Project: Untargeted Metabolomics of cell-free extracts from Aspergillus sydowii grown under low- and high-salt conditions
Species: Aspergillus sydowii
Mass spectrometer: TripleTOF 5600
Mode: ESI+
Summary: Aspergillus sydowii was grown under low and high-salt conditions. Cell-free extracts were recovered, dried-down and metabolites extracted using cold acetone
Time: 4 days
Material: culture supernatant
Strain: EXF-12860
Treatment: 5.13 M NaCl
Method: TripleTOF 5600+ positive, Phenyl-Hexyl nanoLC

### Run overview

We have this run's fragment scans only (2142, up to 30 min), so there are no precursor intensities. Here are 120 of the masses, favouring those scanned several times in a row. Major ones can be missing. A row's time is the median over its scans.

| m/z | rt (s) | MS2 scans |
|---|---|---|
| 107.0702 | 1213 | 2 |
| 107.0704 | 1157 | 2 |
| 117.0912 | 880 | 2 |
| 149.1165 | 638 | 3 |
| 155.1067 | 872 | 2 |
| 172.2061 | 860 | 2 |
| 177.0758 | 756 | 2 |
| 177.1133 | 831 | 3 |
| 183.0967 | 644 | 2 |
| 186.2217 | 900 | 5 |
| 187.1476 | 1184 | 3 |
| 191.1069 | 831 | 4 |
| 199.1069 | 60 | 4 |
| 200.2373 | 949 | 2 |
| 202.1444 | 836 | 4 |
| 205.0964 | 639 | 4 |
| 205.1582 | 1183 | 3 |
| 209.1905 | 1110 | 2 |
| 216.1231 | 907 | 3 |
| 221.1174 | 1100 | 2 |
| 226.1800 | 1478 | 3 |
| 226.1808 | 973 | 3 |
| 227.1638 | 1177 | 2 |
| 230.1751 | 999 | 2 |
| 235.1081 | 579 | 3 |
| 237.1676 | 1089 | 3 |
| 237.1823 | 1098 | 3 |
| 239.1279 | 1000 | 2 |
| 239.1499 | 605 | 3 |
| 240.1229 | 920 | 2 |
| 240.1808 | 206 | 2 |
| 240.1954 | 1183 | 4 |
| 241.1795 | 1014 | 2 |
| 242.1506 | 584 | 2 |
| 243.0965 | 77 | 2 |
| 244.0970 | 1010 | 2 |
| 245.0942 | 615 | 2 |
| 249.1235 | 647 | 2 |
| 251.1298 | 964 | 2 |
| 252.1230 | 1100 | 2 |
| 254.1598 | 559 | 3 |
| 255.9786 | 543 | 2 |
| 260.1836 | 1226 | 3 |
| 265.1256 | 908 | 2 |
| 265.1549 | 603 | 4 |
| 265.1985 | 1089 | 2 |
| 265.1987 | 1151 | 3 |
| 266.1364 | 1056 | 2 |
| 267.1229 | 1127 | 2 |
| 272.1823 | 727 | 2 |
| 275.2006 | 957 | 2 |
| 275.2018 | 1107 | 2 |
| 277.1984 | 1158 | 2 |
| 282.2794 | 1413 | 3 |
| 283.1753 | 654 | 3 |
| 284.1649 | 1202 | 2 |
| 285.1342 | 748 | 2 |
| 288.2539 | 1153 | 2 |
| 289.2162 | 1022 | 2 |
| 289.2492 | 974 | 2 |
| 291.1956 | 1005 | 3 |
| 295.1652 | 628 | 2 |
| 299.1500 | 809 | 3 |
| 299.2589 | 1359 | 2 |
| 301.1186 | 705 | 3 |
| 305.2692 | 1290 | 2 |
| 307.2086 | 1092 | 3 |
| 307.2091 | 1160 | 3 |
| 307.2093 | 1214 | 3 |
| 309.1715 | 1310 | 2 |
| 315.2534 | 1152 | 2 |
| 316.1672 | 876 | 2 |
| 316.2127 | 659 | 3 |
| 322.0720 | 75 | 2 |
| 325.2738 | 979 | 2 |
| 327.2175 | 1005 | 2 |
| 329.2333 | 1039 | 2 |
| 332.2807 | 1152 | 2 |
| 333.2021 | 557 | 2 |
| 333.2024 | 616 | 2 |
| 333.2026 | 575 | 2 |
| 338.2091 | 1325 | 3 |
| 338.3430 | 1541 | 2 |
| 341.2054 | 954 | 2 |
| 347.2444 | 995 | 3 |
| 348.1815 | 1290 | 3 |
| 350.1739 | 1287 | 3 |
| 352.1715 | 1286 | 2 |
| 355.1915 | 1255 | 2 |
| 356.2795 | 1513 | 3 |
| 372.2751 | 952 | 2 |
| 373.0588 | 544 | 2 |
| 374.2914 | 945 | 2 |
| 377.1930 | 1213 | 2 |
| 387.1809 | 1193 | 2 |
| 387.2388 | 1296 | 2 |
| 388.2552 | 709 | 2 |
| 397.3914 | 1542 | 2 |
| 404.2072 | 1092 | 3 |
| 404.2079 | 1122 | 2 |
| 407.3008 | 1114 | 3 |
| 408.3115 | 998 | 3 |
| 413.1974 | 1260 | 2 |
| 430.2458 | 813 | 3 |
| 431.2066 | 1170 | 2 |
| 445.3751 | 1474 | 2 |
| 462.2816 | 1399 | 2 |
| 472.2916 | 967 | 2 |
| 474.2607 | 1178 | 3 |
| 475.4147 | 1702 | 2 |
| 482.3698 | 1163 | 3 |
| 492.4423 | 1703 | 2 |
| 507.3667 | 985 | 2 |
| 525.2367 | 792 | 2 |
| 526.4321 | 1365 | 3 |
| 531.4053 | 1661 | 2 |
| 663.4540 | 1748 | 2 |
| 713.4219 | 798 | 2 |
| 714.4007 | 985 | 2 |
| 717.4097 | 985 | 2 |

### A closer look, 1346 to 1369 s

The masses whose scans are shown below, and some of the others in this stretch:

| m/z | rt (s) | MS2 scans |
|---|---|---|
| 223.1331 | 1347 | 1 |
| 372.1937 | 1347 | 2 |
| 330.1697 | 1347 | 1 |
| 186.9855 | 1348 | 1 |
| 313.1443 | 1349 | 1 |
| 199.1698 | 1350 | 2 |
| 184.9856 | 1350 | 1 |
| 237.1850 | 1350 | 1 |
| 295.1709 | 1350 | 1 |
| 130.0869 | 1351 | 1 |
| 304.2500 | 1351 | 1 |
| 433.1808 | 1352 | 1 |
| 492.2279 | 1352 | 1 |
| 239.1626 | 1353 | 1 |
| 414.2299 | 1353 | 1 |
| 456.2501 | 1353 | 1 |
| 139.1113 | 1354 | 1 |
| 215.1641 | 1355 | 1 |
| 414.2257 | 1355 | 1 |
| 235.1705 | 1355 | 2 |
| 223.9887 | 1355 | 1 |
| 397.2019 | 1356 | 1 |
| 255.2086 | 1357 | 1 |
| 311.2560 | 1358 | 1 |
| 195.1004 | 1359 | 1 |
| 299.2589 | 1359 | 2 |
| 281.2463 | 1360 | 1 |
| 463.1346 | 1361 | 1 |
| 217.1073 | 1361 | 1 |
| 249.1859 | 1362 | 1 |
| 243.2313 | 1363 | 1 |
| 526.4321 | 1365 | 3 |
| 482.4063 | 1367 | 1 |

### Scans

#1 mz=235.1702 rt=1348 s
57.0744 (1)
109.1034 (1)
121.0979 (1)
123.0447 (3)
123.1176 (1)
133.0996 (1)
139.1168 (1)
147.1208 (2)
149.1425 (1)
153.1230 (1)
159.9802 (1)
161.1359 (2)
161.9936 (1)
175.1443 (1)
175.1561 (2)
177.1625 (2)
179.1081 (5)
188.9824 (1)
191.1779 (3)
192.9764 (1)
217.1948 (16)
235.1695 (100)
Precursor loses C4H8 to 179.1081. Ion C15H23O2+, likely [M+H]+ of C15H22O2; structure open.

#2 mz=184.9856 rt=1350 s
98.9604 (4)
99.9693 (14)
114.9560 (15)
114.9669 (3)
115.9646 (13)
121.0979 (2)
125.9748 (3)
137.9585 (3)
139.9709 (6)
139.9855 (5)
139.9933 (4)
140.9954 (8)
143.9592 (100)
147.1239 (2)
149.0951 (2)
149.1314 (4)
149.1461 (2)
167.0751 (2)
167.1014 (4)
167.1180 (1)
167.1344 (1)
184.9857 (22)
Likely inorganic or metal-containing ion. Confidence 0.80.

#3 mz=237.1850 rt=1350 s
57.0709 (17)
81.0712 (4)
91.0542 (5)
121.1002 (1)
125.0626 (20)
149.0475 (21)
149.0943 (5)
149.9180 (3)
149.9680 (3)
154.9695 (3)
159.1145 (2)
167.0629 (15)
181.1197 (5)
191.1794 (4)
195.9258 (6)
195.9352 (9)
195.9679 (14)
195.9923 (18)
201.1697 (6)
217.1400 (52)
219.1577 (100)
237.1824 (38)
Ion C15H25O2+, likely [M+H]+ of C15H24O2; structure open. Some main peaks are unassigned, so the spectrum may be mixed.

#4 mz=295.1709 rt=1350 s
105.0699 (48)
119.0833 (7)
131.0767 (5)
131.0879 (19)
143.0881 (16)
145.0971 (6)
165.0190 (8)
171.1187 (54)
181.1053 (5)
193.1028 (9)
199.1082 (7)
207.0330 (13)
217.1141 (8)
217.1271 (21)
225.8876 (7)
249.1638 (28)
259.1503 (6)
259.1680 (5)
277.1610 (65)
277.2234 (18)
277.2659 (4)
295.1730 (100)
Precursor loses H2O to 277.1610. By mass alone: 105.0699 C8H9+. No confident formula. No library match.

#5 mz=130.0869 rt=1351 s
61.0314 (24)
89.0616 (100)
Best ion formula, uncertain: C6H12NO2+. A better scan would help confirm this. Some main peaks are unassigned, so the spectrum may be mixed.

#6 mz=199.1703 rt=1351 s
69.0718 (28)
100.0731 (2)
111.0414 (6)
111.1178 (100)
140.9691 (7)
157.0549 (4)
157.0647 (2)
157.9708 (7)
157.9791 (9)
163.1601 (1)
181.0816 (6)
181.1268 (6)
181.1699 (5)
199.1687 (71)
Best ion formula, uncertain: C12H23O2+. This ion alone may not settle the call. Confidence 0.85.

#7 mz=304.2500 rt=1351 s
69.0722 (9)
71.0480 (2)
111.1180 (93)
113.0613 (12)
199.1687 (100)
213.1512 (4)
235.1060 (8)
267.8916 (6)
Likely 2,2,4-Trimethyl-1,3-pentadienol diisobutyrate, CC(C)C(=O)OCC(C)(C)C(OC(=O)C(C)C)C(C)C (C16H30O4, [M+NH4]+). Confidence 0.86. Likely class: Carboxylic acids and derivatives.
Ranked candidates for C16H30O4 [M+NH4]+: 2,2,4-Trimethyl-1,3-pentadienol diisobutyrate, CC(C)C(=O)OCC(C)(C)C(OC(=O)C(C)C)C(C)C, p=86% | not listed, p=14%

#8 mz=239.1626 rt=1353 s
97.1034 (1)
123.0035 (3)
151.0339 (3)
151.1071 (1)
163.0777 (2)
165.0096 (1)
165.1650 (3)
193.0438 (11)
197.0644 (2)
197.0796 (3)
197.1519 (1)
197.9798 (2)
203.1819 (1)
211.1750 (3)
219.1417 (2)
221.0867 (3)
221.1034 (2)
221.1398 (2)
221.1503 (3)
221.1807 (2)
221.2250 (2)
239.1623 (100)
Ion formula C12H24NaO3+; adduct and structure open. This ion alone may not settle the call.

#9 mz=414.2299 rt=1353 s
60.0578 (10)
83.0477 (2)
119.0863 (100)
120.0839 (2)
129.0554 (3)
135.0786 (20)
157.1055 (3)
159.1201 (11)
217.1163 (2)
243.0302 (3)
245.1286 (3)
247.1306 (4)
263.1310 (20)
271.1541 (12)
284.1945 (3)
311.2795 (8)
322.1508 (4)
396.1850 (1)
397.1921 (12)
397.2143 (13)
Ion formula C24H32NO5+; adduct and structure open. A better scan would help confirm this. Confidence 0.97.

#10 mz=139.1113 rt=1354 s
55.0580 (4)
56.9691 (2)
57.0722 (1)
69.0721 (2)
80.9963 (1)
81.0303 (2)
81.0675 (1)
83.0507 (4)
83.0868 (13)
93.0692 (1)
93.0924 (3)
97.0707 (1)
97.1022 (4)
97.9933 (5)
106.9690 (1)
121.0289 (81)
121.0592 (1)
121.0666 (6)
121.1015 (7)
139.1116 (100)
By mass alone: 121.1015 C9H13+, 97.1022 C7H13+, 83.0868 C6H11+. No confident formula. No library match.

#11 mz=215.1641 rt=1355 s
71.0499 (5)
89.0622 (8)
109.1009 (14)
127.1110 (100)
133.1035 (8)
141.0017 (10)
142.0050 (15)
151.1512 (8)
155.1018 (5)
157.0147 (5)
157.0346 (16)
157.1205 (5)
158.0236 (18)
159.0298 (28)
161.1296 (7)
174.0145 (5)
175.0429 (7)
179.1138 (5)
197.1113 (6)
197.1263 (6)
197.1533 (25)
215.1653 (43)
Precursor loses H2O to 197.1533. Ion C12H23O3+, likely [M+H]+ of C12H22O3; structure open. A better scan would help confirm this. Confidence 0.71.
Ranked candidates for C12H22O3 [M+H]+: (3-methyloxiran-2-yl)methyl octanoate, CCCCCCCC(=O)OCC1OC1C, p=17% | CCCCCCCC(=O)OCC=CCO (in silico), p=3% | not listed, p=80%

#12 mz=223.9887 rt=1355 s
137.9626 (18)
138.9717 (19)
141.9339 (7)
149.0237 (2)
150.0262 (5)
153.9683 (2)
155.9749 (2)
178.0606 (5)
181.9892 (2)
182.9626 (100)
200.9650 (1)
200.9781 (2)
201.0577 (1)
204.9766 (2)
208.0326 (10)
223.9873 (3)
Likely inorganic or metal-containing ion. Confidence 0.80.

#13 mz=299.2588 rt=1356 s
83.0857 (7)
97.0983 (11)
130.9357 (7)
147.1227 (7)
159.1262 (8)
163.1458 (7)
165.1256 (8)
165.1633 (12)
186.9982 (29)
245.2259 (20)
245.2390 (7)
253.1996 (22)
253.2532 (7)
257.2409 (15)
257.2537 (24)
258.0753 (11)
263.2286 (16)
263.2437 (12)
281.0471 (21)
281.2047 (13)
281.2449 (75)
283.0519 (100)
Precursor loses 3 H2O to 245.2259. Ion C18H35O3+, likely [M+H]+ of C18H34O3; structure open. Some main peaks are unassigned, so the spectrum may be mixed.

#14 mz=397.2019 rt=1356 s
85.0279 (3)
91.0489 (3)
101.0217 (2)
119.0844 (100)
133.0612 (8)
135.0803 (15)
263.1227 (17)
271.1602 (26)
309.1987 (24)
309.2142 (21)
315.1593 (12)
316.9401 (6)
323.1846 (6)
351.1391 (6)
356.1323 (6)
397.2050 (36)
Ion formula C24H29O5+; adduct and structure open. This ion alone may not settle the call.

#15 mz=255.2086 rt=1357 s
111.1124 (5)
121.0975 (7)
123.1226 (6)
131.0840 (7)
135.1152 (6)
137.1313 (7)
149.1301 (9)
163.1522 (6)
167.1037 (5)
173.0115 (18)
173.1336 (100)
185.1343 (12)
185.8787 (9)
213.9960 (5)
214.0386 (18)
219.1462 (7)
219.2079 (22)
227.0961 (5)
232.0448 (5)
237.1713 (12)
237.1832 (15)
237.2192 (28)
Tentative formulas, best first: C14H27N2O2+ 0.09. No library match.

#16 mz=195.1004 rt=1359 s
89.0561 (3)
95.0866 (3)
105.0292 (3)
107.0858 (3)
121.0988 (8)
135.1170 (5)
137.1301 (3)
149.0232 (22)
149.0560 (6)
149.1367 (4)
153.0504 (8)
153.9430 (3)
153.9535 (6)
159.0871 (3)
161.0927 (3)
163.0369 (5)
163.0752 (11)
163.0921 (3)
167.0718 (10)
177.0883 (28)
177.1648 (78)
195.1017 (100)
Precursor loses CH4O to 163.0752. Best ion formula, uncertain: C11H15O3+. The call may need more than this one scan.

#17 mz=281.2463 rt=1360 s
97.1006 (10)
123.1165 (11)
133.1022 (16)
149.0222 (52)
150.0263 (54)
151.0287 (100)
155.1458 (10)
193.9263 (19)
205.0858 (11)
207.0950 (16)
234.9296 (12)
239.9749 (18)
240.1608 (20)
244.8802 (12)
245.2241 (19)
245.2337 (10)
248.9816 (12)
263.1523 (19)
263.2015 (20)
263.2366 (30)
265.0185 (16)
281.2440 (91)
Precursor loses H2O to 263.2366, 2 H2O to 245.2241. By mass alone: 97.1006 C7H13+. No confident formula. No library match.

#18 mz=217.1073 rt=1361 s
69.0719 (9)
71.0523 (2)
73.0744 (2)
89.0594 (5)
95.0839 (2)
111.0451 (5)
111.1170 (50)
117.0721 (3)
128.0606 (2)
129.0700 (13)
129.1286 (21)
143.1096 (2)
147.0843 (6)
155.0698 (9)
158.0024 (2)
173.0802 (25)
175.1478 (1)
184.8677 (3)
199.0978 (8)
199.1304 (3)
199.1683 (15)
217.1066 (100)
Precursor loses H2O to 199.0978. Best ion formula, uncertain: C10H17O5+. The call may need more than this one scan. Confidence 0.78.
Ranked candidates: Lactone G (AA-DEG), O=C1CCCCC(=O)OCCOCCO1 as [M+H]+, p=23% | bis(2-hydroxyethyl) hexanedioate, O=C(CCCCC(=O)OCCO)OCCO as [M+H-H2O]+, p=7% | 6-[2-(2-hydroxyethoxy)ethoxy]-6-oxohexanoic acid, O=C(O)CCCCC(=O)OCCOCCO as [M+H-H2O]+, p=3% | not listed, p=67%

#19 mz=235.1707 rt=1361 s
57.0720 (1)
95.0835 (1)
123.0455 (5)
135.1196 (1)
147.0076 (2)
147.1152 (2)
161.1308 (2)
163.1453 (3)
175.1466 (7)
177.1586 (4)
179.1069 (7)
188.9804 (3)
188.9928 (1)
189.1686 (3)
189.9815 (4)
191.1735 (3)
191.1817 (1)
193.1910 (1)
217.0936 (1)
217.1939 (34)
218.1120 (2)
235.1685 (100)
Best ion formula, uncertain: C15H23O2+. The call may need more than this one scan.

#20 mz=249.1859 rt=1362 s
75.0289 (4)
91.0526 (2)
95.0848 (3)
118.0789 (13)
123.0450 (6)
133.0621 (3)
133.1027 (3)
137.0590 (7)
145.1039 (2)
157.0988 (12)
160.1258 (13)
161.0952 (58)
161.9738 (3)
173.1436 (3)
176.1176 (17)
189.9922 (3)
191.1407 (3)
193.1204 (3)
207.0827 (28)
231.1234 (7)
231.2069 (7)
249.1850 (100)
Best ion formula, uncertain: C16H25O2+.

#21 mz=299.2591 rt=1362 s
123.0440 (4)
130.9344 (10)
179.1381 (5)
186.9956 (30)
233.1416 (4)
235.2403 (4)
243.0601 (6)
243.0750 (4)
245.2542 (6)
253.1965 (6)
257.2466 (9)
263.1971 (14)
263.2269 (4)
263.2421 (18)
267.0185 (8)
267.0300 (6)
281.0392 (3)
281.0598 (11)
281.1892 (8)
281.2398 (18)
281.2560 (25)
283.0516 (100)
Ion formula C18H35O3+; adduct and structure open. A better scan would help confirm this. Some main peaks are unassigned, so the spectrum may be mixed.

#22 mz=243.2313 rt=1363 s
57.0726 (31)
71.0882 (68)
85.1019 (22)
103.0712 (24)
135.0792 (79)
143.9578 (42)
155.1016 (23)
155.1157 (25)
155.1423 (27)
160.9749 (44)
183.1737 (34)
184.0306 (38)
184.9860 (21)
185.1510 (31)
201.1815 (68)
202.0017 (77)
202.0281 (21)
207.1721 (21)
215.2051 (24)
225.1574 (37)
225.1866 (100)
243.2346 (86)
By mass alone: 85.1019 C6H13+. No confident formula. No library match.

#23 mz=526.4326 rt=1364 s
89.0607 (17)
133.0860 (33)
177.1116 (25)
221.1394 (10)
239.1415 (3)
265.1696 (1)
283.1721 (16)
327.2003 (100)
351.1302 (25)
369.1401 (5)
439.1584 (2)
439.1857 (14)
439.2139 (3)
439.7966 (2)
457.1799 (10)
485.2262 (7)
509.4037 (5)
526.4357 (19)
Ion C27H60NO8+, likely [M+NH4]+ of C27H56O8; structure open. Confidence 0.88. Likely class: Organooxygen compounds.

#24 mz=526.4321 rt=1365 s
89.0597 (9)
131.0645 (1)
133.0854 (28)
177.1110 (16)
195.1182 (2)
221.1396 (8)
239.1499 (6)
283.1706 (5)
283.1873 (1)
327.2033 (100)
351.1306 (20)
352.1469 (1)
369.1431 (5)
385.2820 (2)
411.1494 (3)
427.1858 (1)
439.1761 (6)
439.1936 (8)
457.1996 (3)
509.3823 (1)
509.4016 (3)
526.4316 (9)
Ion C27H60NO8+, likely [M+NH4]+ of C27H56O8; structure open. Confidence 0.88. Likely class: Organooxygen compounds.

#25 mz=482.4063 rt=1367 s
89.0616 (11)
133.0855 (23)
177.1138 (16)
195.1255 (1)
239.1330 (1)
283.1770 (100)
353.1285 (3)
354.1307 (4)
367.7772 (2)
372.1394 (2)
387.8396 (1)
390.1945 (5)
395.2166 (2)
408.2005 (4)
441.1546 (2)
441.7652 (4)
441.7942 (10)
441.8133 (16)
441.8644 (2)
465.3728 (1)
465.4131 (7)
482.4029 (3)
Ion C25H56NO7+, likely [M+NH4]+ of C25H52O7; structure open. A better scan would help confirm this. Confidence 0.71.
Ranked candidates for C25H52O7 [M+NH4]+: CCCCCCCCCCCCCOCCOCCOCCOCCOCCOCCO, p=18% | CCCCCCCCCCCC(C)OCCOCCOCCOCCOCCOCCO (in silico), p=6% | not listed, p=76%

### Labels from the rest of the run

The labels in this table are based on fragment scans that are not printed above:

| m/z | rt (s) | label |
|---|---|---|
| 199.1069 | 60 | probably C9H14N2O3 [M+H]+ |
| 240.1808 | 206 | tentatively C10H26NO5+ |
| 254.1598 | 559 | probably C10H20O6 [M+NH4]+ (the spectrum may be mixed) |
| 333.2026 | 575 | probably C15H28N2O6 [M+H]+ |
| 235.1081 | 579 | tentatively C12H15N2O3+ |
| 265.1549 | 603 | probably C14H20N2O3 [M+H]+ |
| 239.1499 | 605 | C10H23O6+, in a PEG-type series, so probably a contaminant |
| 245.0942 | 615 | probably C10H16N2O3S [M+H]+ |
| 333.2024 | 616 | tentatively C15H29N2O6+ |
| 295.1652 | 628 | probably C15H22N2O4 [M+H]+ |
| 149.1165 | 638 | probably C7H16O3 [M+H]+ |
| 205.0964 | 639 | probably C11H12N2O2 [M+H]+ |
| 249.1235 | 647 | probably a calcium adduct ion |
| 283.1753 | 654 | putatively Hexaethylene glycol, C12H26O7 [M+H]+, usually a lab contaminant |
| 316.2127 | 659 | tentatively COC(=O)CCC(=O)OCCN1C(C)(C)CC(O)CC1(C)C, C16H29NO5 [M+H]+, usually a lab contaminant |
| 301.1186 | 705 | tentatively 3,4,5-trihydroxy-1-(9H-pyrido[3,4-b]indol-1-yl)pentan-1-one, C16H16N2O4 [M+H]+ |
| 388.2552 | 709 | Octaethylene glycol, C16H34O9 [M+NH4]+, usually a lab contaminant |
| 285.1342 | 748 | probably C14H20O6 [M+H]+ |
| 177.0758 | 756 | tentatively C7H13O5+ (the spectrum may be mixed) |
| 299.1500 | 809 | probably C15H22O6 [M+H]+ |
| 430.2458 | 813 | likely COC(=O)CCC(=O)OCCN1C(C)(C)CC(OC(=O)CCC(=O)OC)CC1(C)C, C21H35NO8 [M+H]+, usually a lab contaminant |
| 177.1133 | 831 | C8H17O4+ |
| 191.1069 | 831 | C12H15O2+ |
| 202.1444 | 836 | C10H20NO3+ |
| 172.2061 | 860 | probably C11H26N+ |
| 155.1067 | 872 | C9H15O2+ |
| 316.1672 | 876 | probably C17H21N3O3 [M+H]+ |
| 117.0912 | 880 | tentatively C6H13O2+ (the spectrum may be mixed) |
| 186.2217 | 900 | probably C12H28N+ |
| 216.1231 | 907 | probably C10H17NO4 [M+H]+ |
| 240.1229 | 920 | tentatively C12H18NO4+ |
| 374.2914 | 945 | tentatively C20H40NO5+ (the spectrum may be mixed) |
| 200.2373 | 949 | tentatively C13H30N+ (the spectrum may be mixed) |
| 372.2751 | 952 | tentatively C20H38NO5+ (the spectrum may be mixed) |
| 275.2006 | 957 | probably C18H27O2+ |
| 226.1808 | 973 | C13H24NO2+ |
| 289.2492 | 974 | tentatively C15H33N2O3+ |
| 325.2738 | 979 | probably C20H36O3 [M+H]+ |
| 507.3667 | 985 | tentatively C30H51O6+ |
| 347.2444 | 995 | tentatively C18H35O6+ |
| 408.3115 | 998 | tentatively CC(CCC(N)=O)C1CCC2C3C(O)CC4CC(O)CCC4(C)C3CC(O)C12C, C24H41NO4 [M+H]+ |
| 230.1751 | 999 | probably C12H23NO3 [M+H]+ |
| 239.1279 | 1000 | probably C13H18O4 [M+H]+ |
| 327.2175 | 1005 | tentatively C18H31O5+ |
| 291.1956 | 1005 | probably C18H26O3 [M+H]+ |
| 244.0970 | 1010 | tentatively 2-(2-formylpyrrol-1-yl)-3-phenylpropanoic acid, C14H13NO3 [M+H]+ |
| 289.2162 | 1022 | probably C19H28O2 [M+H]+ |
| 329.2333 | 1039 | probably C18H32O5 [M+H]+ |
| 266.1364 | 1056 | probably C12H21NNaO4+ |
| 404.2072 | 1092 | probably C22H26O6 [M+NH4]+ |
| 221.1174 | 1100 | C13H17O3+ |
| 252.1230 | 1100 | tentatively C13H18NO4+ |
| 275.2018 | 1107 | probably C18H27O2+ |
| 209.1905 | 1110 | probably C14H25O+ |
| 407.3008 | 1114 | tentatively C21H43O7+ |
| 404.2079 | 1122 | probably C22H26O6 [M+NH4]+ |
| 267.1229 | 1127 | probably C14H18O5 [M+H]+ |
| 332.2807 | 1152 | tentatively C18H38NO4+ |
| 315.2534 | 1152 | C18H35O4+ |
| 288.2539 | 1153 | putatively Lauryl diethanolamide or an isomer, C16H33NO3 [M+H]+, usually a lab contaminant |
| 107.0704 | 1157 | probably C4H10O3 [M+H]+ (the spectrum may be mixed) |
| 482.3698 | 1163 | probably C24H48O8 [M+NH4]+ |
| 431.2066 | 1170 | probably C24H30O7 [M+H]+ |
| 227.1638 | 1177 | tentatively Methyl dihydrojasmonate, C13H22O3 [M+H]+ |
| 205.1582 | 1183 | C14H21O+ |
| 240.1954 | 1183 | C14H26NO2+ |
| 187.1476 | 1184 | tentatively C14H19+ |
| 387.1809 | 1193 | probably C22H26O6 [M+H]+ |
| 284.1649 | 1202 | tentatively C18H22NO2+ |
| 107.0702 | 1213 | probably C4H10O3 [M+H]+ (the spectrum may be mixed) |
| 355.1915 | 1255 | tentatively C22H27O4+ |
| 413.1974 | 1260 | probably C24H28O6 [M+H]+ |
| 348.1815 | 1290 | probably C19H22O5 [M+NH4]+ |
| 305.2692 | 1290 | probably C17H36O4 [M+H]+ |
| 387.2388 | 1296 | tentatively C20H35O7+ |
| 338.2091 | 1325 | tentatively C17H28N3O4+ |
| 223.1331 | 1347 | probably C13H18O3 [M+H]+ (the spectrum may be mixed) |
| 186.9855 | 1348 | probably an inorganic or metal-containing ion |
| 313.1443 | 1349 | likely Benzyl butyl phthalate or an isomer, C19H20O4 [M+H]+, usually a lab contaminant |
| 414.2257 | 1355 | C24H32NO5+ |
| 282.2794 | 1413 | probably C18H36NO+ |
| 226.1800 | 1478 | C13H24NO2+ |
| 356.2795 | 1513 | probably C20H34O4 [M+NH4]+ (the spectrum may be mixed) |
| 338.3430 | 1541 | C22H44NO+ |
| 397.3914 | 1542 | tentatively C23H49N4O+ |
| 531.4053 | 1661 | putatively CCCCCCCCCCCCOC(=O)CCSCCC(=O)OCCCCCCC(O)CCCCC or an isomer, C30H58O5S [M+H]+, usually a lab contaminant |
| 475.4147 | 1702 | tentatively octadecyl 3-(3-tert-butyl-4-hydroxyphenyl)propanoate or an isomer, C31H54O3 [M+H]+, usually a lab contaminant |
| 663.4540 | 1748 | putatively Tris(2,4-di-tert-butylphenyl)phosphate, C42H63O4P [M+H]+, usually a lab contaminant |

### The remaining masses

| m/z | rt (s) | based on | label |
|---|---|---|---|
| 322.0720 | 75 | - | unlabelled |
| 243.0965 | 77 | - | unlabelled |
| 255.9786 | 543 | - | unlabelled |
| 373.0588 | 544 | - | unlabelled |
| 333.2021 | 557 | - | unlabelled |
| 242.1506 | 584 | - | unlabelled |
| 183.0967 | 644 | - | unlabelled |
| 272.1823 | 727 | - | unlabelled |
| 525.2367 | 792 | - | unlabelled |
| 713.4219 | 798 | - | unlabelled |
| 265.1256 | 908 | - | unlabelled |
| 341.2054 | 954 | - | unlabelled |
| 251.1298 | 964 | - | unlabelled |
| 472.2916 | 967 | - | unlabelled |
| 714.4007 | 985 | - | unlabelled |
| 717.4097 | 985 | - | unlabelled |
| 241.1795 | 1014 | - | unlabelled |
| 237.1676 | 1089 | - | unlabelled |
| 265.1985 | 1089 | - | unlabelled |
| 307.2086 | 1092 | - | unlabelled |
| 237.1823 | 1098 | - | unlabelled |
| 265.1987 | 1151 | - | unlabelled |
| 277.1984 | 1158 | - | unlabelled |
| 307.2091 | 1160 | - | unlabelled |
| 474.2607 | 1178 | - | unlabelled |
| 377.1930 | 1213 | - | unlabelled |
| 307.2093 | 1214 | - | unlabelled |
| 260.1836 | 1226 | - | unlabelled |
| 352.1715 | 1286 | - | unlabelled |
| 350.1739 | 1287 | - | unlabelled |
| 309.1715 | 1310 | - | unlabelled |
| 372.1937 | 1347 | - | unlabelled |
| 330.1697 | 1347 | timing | probably [M+NH4]+ of the molecule that gives 313.1443 (likely Benzyl butyl phthalate or an isomer), usually a lab contaminant |
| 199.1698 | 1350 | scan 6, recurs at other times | tentatively C12H23O2+ (perhaps background, or a peak's tail) |
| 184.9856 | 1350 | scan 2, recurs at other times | probably an inorganic or metal-containing ion (perhaps background, or a peak's tail) |
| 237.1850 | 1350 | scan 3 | probably C15H24O2 [M+H]+ (the spectrum may be mixed) |
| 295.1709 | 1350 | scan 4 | unlabelled |
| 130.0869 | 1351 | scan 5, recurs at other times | tentatively C6H12NO2+ (the spectrum may be mixed) (perhaps background, or a peak's tail) |
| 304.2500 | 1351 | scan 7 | likely 2,2,4-Trimethyl-1,3-pentadienol diisobutyrate, C16H30O4 [M+NH4]+, usually a lab contaminant |
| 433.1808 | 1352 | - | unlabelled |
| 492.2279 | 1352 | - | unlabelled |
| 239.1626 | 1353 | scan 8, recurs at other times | probably C12H24NaO3+ (perhaps background, or a peak's tail) |
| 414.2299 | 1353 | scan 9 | probably C24H32NO5+ |
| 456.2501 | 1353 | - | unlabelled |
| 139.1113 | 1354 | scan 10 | unlabelled |
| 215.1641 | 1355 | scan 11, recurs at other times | probably C12H22O3 [M+H]+ (perhaps background, or a peak's tail) |
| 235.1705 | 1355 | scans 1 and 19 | probably C15H22O2 [M+H]+ |
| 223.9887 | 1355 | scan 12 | probably an inorganic or metal-containing ion |
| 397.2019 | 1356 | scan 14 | probably C24H29O5+ |
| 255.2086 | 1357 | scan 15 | unlabelled |
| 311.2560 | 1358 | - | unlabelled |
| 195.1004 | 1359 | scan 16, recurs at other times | tentatively C11H15O3+ (perhaps background, or a peak's tail) |
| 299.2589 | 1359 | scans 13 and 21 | probably C18H34O3 [M+H]+ (the spectrum may be mixed) |
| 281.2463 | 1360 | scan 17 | unlabelled |
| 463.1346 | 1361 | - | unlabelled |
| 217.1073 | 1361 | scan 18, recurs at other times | tentatively C10H17O5+ (perhaps background, or a peak's tail) |
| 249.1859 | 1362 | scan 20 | tentatively C16H25O2+ |
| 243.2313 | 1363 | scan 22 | unlabelled |
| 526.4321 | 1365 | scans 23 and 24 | probably C27H56O8 [M+NH4]+ |
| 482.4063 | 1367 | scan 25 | probably C25H52O7 [M+NH4]+ |
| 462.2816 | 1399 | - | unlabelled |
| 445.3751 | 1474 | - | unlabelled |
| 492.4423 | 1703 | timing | probably [M+NH4]+ of the molecule that gives 475.4147 (C31H54O3), usually a lab contaminant |

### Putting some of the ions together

- At 1349 s, 2 masses probably come from one molecule, likely Benzyl butyl phthalate or an isomer (C19H20O4), usually a lab contaminant: 313.1443 [M+H]+ and 330.1697 [M+NH4]+.
- At 1702 s, 2 masses probably come from one molecule, tentatively octadecyl 3-(3-tert-butyl-4-hydroxyphenyl)propanoate or an isomer (C31H54O3), usually a lab contaminant: 475.4147 [M+H]+ and 492.4423 [M+NH4]+.